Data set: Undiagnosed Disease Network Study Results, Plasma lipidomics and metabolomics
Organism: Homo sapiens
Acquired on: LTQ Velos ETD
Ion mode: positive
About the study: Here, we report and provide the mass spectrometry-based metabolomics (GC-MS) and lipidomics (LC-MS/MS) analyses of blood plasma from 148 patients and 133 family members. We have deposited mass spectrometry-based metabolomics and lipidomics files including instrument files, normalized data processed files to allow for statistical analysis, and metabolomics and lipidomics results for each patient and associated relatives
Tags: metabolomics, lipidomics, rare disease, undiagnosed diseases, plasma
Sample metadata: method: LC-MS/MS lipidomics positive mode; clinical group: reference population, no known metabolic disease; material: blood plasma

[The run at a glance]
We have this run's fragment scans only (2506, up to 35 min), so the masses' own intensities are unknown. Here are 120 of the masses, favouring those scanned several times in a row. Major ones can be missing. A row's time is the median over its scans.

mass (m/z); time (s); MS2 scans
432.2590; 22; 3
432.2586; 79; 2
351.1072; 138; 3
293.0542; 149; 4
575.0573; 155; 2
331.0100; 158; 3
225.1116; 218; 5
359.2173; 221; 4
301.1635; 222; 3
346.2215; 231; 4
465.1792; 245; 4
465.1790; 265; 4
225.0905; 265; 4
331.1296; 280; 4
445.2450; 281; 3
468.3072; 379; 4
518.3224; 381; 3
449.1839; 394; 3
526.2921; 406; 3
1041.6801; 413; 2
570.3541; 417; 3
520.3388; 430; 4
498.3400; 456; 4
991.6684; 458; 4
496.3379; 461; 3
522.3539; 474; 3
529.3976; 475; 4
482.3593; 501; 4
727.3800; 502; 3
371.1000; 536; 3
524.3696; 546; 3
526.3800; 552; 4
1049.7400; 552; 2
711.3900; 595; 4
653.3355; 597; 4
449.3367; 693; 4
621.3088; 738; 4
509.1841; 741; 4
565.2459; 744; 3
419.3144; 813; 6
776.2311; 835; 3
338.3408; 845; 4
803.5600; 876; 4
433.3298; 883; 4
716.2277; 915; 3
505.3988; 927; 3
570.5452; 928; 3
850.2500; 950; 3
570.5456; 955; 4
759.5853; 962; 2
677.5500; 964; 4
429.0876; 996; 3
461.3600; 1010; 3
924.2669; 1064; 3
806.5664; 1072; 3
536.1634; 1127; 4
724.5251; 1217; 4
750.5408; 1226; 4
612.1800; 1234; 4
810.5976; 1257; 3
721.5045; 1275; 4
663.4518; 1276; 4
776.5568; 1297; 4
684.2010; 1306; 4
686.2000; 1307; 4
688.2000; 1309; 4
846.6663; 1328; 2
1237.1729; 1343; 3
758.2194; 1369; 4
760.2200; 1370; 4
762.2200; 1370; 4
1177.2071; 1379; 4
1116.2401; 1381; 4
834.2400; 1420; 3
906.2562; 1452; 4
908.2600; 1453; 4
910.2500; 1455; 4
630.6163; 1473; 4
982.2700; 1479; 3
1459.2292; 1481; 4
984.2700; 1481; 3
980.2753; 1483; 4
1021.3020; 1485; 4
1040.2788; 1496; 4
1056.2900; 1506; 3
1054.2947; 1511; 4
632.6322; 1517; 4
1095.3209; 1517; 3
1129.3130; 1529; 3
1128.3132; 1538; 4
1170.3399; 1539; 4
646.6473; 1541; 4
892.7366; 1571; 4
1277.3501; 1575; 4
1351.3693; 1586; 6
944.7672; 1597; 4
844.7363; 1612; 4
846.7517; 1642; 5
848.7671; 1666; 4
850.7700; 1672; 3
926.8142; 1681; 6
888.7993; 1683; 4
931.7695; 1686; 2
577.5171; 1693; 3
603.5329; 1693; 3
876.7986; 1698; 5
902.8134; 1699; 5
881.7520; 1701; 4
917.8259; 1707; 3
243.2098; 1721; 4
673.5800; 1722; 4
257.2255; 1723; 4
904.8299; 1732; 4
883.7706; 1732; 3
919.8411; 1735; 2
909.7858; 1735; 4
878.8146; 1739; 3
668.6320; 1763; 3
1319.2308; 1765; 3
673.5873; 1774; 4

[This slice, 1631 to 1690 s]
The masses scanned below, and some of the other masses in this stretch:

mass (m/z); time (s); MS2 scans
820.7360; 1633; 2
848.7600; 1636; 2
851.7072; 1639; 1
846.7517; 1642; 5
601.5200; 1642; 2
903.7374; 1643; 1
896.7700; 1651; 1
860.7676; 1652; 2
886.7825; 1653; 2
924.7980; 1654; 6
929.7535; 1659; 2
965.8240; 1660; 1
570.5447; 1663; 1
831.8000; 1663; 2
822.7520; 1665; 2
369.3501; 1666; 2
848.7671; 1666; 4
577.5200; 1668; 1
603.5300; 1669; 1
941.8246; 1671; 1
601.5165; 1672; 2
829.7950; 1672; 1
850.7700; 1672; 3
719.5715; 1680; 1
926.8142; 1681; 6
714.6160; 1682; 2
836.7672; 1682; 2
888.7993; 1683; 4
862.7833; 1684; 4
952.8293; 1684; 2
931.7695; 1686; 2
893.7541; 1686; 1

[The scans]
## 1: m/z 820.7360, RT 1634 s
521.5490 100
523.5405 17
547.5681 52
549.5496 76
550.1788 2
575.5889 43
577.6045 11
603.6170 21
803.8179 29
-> Ion formula probably C51H98NO6+. This scan alone may not settle the call.

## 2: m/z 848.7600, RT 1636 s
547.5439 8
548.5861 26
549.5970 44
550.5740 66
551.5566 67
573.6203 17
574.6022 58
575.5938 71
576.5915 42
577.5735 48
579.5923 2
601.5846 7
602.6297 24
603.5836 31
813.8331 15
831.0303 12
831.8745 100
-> Ion formula probably C53H100NO6+. What was isolated is the M+2 isotope of that ion.

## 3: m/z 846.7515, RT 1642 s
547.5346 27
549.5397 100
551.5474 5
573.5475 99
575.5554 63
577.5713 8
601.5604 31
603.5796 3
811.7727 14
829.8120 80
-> Ion formula probably C53H100NO6+. This scan alone may not settle the call.

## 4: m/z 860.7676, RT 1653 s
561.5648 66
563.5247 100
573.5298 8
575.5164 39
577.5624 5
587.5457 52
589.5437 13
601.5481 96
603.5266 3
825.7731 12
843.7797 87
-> Composition C54H102NO6+; not identified further. This scan alone may not settle the call.

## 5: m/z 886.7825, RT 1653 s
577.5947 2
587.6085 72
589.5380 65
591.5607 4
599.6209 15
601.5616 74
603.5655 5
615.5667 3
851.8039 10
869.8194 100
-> Ion formula probably C56H104NO6+.

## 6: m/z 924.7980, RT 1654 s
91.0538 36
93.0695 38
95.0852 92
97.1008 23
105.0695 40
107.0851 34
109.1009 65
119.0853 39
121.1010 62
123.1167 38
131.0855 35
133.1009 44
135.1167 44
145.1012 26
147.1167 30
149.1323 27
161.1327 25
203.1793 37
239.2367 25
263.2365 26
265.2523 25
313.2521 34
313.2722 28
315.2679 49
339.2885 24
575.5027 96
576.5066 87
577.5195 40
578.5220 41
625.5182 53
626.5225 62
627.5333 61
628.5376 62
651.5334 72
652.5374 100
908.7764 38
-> [M+NH4]+ of TG 56:6, C59H102O6 (rule-based lipid annotation). Sum composition; the individual chains are not resolved.
Assigned peaks:
- 91.0538 C7H7+
- 93.0695 C7H9+
- 95.0852 C7H11+
- 97.1008 C7H13+
- 105.0695 C8H9+
- 107.0851 C8H11+
- 109.1009 C8H13+
- 119.0853 C9H11+
- 121.1010 C9H13+
- 123.1167 C9H15+
- 131.0855 C10H11+
- 133.1009 C10H13+
- 135.1167 C10H15+
- 145.1012 C11H13+
- 147.1167 C11H15+
- 149.1323 C11H17+
- 161.1327 C12H17+
- 203.1793 C15H23+
- 239.2367 C16H31O+
- 263.2365 C18H31O+
- 265.2523 C18H33O+
- 313.2521 C22H33O+
- 313.2722 C19H37O3+
- 315.2679 C22H35O+
- 339.2885 C21H39O3+
- 575.5027 C37H67O4+
- 577.5195 C37H69O4+
- 625.5182 C41H69O4+
- 627.5333 C41H71O4+
- 651.5334 C43H71O4+

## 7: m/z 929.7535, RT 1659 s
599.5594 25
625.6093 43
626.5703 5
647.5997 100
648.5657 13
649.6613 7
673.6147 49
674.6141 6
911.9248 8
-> Comes out with scan 6, and together they fit one molecule, C59H102O6, as [M+NH4]+ there and [M+Na]+ here. The ion is then C59H102NaO6+.

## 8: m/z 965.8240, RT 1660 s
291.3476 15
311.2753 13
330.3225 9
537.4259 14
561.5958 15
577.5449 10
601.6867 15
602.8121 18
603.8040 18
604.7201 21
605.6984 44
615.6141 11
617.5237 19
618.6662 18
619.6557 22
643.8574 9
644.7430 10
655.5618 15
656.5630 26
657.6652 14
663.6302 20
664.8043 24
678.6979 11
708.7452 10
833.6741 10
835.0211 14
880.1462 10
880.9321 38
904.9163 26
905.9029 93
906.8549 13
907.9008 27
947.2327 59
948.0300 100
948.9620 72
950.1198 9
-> Ion formula probably C61H109N2O6+. Another ion of the same compound would help confirm this.

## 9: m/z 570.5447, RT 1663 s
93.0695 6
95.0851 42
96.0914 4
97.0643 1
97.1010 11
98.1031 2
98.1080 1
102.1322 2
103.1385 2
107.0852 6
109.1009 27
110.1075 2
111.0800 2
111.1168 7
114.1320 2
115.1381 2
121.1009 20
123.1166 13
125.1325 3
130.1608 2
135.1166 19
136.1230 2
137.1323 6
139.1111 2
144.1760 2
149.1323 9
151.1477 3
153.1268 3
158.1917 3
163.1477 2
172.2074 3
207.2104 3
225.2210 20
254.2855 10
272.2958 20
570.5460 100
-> Small ions: 163.1477 C12H19+, 153.1268 C10H17O+, 151.1477 C11H19+, 149.1323 C11H17+, 137.1323 C10H17+, 135.1166 C10H15+, 125.1325 C9H17+, 123.1166 C9H15+, 121.1009 C9H13+, 111.1168 C8H15+, 109.1009 C8H13+, 107.0852 C8H11+, 97.1010 C7H13+, 95.0851 C7H11+, 93.0695 C7H9+.

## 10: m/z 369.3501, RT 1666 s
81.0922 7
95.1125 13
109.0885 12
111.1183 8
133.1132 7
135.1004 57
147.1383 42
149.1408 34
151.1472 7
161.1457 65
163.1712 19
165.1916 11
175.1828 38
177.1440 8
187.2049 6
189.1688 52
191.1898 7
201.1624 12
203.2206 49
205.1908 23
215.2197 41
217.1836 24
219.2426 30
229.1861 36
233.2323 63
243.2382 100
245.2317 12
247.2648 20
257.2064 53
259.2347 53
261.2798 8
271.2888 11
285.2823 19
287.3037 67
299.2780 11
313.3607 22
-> Ion formula probably C27H45+. This scan alone may not settle the call. Some main peaks are unassigned, so the spectrum may be mixed.

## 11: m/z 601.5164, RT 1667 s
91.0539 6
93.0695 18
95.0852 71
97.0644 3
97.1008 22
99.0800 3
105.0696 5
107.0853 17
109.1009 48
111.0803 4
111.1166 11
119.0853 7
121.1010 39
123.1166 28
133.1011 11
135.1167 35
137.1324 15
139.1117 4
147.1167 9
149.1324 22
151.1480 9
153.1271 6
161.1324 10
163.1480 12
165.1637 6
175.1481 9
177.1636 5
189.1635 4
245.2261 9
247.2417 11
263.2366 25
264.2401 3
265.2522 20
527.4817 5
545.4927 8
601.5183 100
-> Ion formula probably C39H69O4+. (p = 0.85).
Assigned peaks:
- 91.0539 C7H7+
- 93.0695 C7H9+
- 95.0852 C7H11+
- 97.0644 C6H9O+
- 97.1008 C7H13+
- 99.0800 C6H11O+
- 105.0696 C8H9+
- 107.0853 C8H11+
- 109.1009 C8H13+
- 111.0803 C7H11O+
- 111.1166 C8H15+
- 119.0853 C9H11+
- 121.1010 C9H13+
- 123.1166 C9H15+
- 133.1011 C10H13+
- 135.1167 C10H15+
- 137.1324 C10H17+
- 139.1117 C9H15O+
- 147.1167 C11H15+
- 149.1324 C11H17+
- 151.1480 C11H19+
- 153.1271 C10H17O+
- 161.1324 C12H17+
- 163.1480 C12H19+
- 165.1637 C12H21+
- 175.1481 C13H19+
- 177.1636 C13H21+
- 189.1635 C14H21+
- 245.2261 C18H29+
- 247.2417 C18H31+
- 263.2366 C18H31O+
- 265.2522 C18H33O+
- 527.4817 C36H63O2+ loss of C3H6O2
- 545.4927 C36H65O3+ loss of C3H4O
- 601.5183 precursor

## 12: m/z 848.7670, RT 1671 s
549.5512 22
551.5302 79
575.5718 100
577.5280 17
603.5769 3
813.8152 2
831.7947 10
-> Composition C53H102NO6+; not identified further. This scan alone may not settle the call.

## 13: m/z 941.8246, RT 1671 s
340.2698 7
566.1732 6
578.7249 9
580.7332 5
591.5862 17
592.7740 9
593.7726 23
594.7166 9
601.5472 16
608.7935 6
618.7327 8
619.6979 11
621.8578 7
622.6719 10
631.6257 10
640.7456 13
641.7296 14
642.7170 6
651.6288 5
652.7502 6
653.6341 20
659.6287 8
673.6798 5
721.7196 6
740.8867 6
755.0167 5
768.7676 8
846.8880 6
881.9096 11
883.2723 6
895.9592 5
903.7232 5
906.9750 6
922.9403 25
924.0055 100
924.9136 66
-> Ion formula probably C59H109N2O6+. Another ion of the same compound would help confirm this.

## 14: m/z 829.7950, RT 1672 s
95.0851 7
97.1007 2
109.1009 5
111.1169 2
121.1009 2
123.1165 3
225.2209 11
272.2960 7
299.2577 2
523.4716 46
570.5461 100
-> Small ions: 109.1009 C8H13+, 95.0851 C7H11+.

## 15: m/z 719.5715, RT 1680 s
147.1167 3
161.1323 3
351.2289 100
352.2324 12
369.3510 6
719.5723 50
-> Likely the lipid CE 22:6 (C49H76O2, [M+Na]+). (p = 0.79).
Assigned peaks:
- 351.2289 C22H32NaO2+
- 369.3510 C27H45+
- 719.5723 precursor

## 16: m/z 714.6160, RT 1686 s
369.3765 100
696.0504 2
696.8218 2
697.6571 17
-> Elutes with scan 15, and the two masses fit one molecule, C49H76O2, as [M+Na]+ there and [M+NH4]+ here. The ion is then C49H80NO2+.

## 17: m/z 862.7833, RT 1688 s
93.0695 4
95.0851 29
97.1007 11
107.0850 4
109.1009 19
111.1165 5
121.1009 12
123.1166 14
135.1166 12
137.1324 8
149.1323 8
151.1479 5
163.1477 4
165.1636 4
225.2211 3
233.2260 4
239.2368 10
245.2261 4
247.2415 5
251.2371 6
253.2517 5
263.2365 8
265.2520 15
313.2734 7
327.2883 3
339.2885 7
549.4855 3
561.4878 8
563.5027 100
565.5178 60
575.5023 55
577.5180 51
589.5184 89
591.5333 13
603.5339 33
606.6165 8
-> Level 3: TG 51:2 | C54H100O6 | [M+NH4]+.
Assigned peaks:
- 95.0851 C7H11+
- 97.1007 C7H13+
- 109.1009 C8H13+
- 111.1165 C8H15+
- 121.1009 C9H13+
- 123.1166 C9H15+
- 135.1166 C10H15+
- 137.1324 C10H17+
- 149.1323 C11H17+
- 151.1479 C11H19+
- 239.2368 C16H31O+
- 247.2415 C18H31+
- 251.2371 C17H31O+
- 253.2517 C17H33O+
- 263.2365 C18H31O+
- 265.2520 C18H33O+
- 313.2734 C19H37O3+
- 339.2885 C21H39O3+
- 561.4878 C36H65O4+
- 563.5027 C36H67O4+
- 565.5178 C36H69O4+
- 575.5023 C37H67O4+
- 577.5180 C37H69O4+
- 589.5184 C38H69O4+
- 591.5333 C38H71O4+
- 603.5339 C39H71O4+
- 606.6165 C40H80NO2+

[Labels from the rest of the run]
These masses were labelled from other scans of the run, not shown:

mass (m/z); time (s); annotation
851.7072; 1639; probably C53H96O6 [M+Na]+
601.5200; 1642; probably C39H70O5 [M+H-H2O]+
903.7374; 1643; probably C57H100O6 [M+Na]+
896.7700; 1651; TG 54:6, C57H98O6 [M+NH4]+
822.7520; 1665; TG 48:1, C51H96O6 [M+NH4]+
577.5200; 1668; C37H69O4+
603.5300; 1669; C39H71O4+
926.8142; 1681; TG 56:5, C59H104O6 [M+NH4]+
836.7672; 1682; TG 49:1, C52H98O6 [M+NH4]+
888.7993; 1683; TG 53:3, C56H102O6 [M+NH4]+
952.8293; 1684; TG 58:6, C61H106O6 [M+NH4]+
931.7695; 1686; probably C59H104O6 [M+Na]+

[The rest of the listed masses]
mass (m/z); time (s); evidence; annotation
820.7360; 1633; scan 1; tentatively C51H98NO6+
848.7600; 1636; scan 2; perhaps an isotope peak of C53H100NO6+
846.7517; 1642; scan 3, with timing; probably [M+NH4]+ of the molecule that gives 851.7072 (C53H96O6)
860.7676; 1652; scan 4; probably C54H102NO6+
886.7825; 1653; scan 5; tentatively C56H104NO6+
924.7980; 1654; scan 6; TG 56:6, C59H102O6 [M+NH4]+
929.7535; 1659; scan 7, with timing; probably [M+Na]+ of the molecule that gives 924.7980 (TG 56:6)
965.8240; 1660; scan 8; tentatively C61H109N2O6+
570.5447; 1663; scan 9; unlabelled
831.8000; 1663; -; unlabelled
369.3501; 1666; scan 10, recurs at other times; tentatively C27H45+ (the spectrum may be mixed) (perhaps background, or a peak's tail)
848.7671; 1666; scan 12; probably C53H102NO6+
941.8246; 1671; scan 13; tentatively C59H109N2O6+
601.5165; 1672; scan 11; tentatively C39H69O4+
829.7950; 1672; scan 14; unlabelled
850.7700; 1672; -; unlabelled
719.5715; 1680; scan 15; likely CE 22:6, C49H76O2 [M+Na]+
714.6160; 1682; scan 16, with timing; probably [M+NH4]+ of the molecule that gives 719.5715 (likely CE 22:6)
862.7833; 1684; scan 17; TG 51:2, C54H100O6 [M+NH4]+
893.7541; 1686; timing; probably [M+Na]+ of the molecule that gives 888.7993 (TG 53:3)

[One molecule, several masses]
- At 1639 s, 2 masses probably come from one molecule, C53H96O6: 851.7072 [M+Na]+ and 846.7517 [M+NH4]+.
- At 1654 s, 2 masses probably come from one molecule, TG 56:6 (C59H102O6): 924.7980 [M+NH4]+ and 929.7535 [M+Na]+.
- At 1680 s, 2 masses probably come from one molecule, likely CE 22:6 (C49H76O2): 719.5715 [M+Na]+ and 714.6160 [M+NH4]+.
- At 1683 s, 2 masses probably come from one molecule, TG 53:3 (C56H102O6): 888.7993 [M+NH4]+ and 893.7541 [M+Na]+.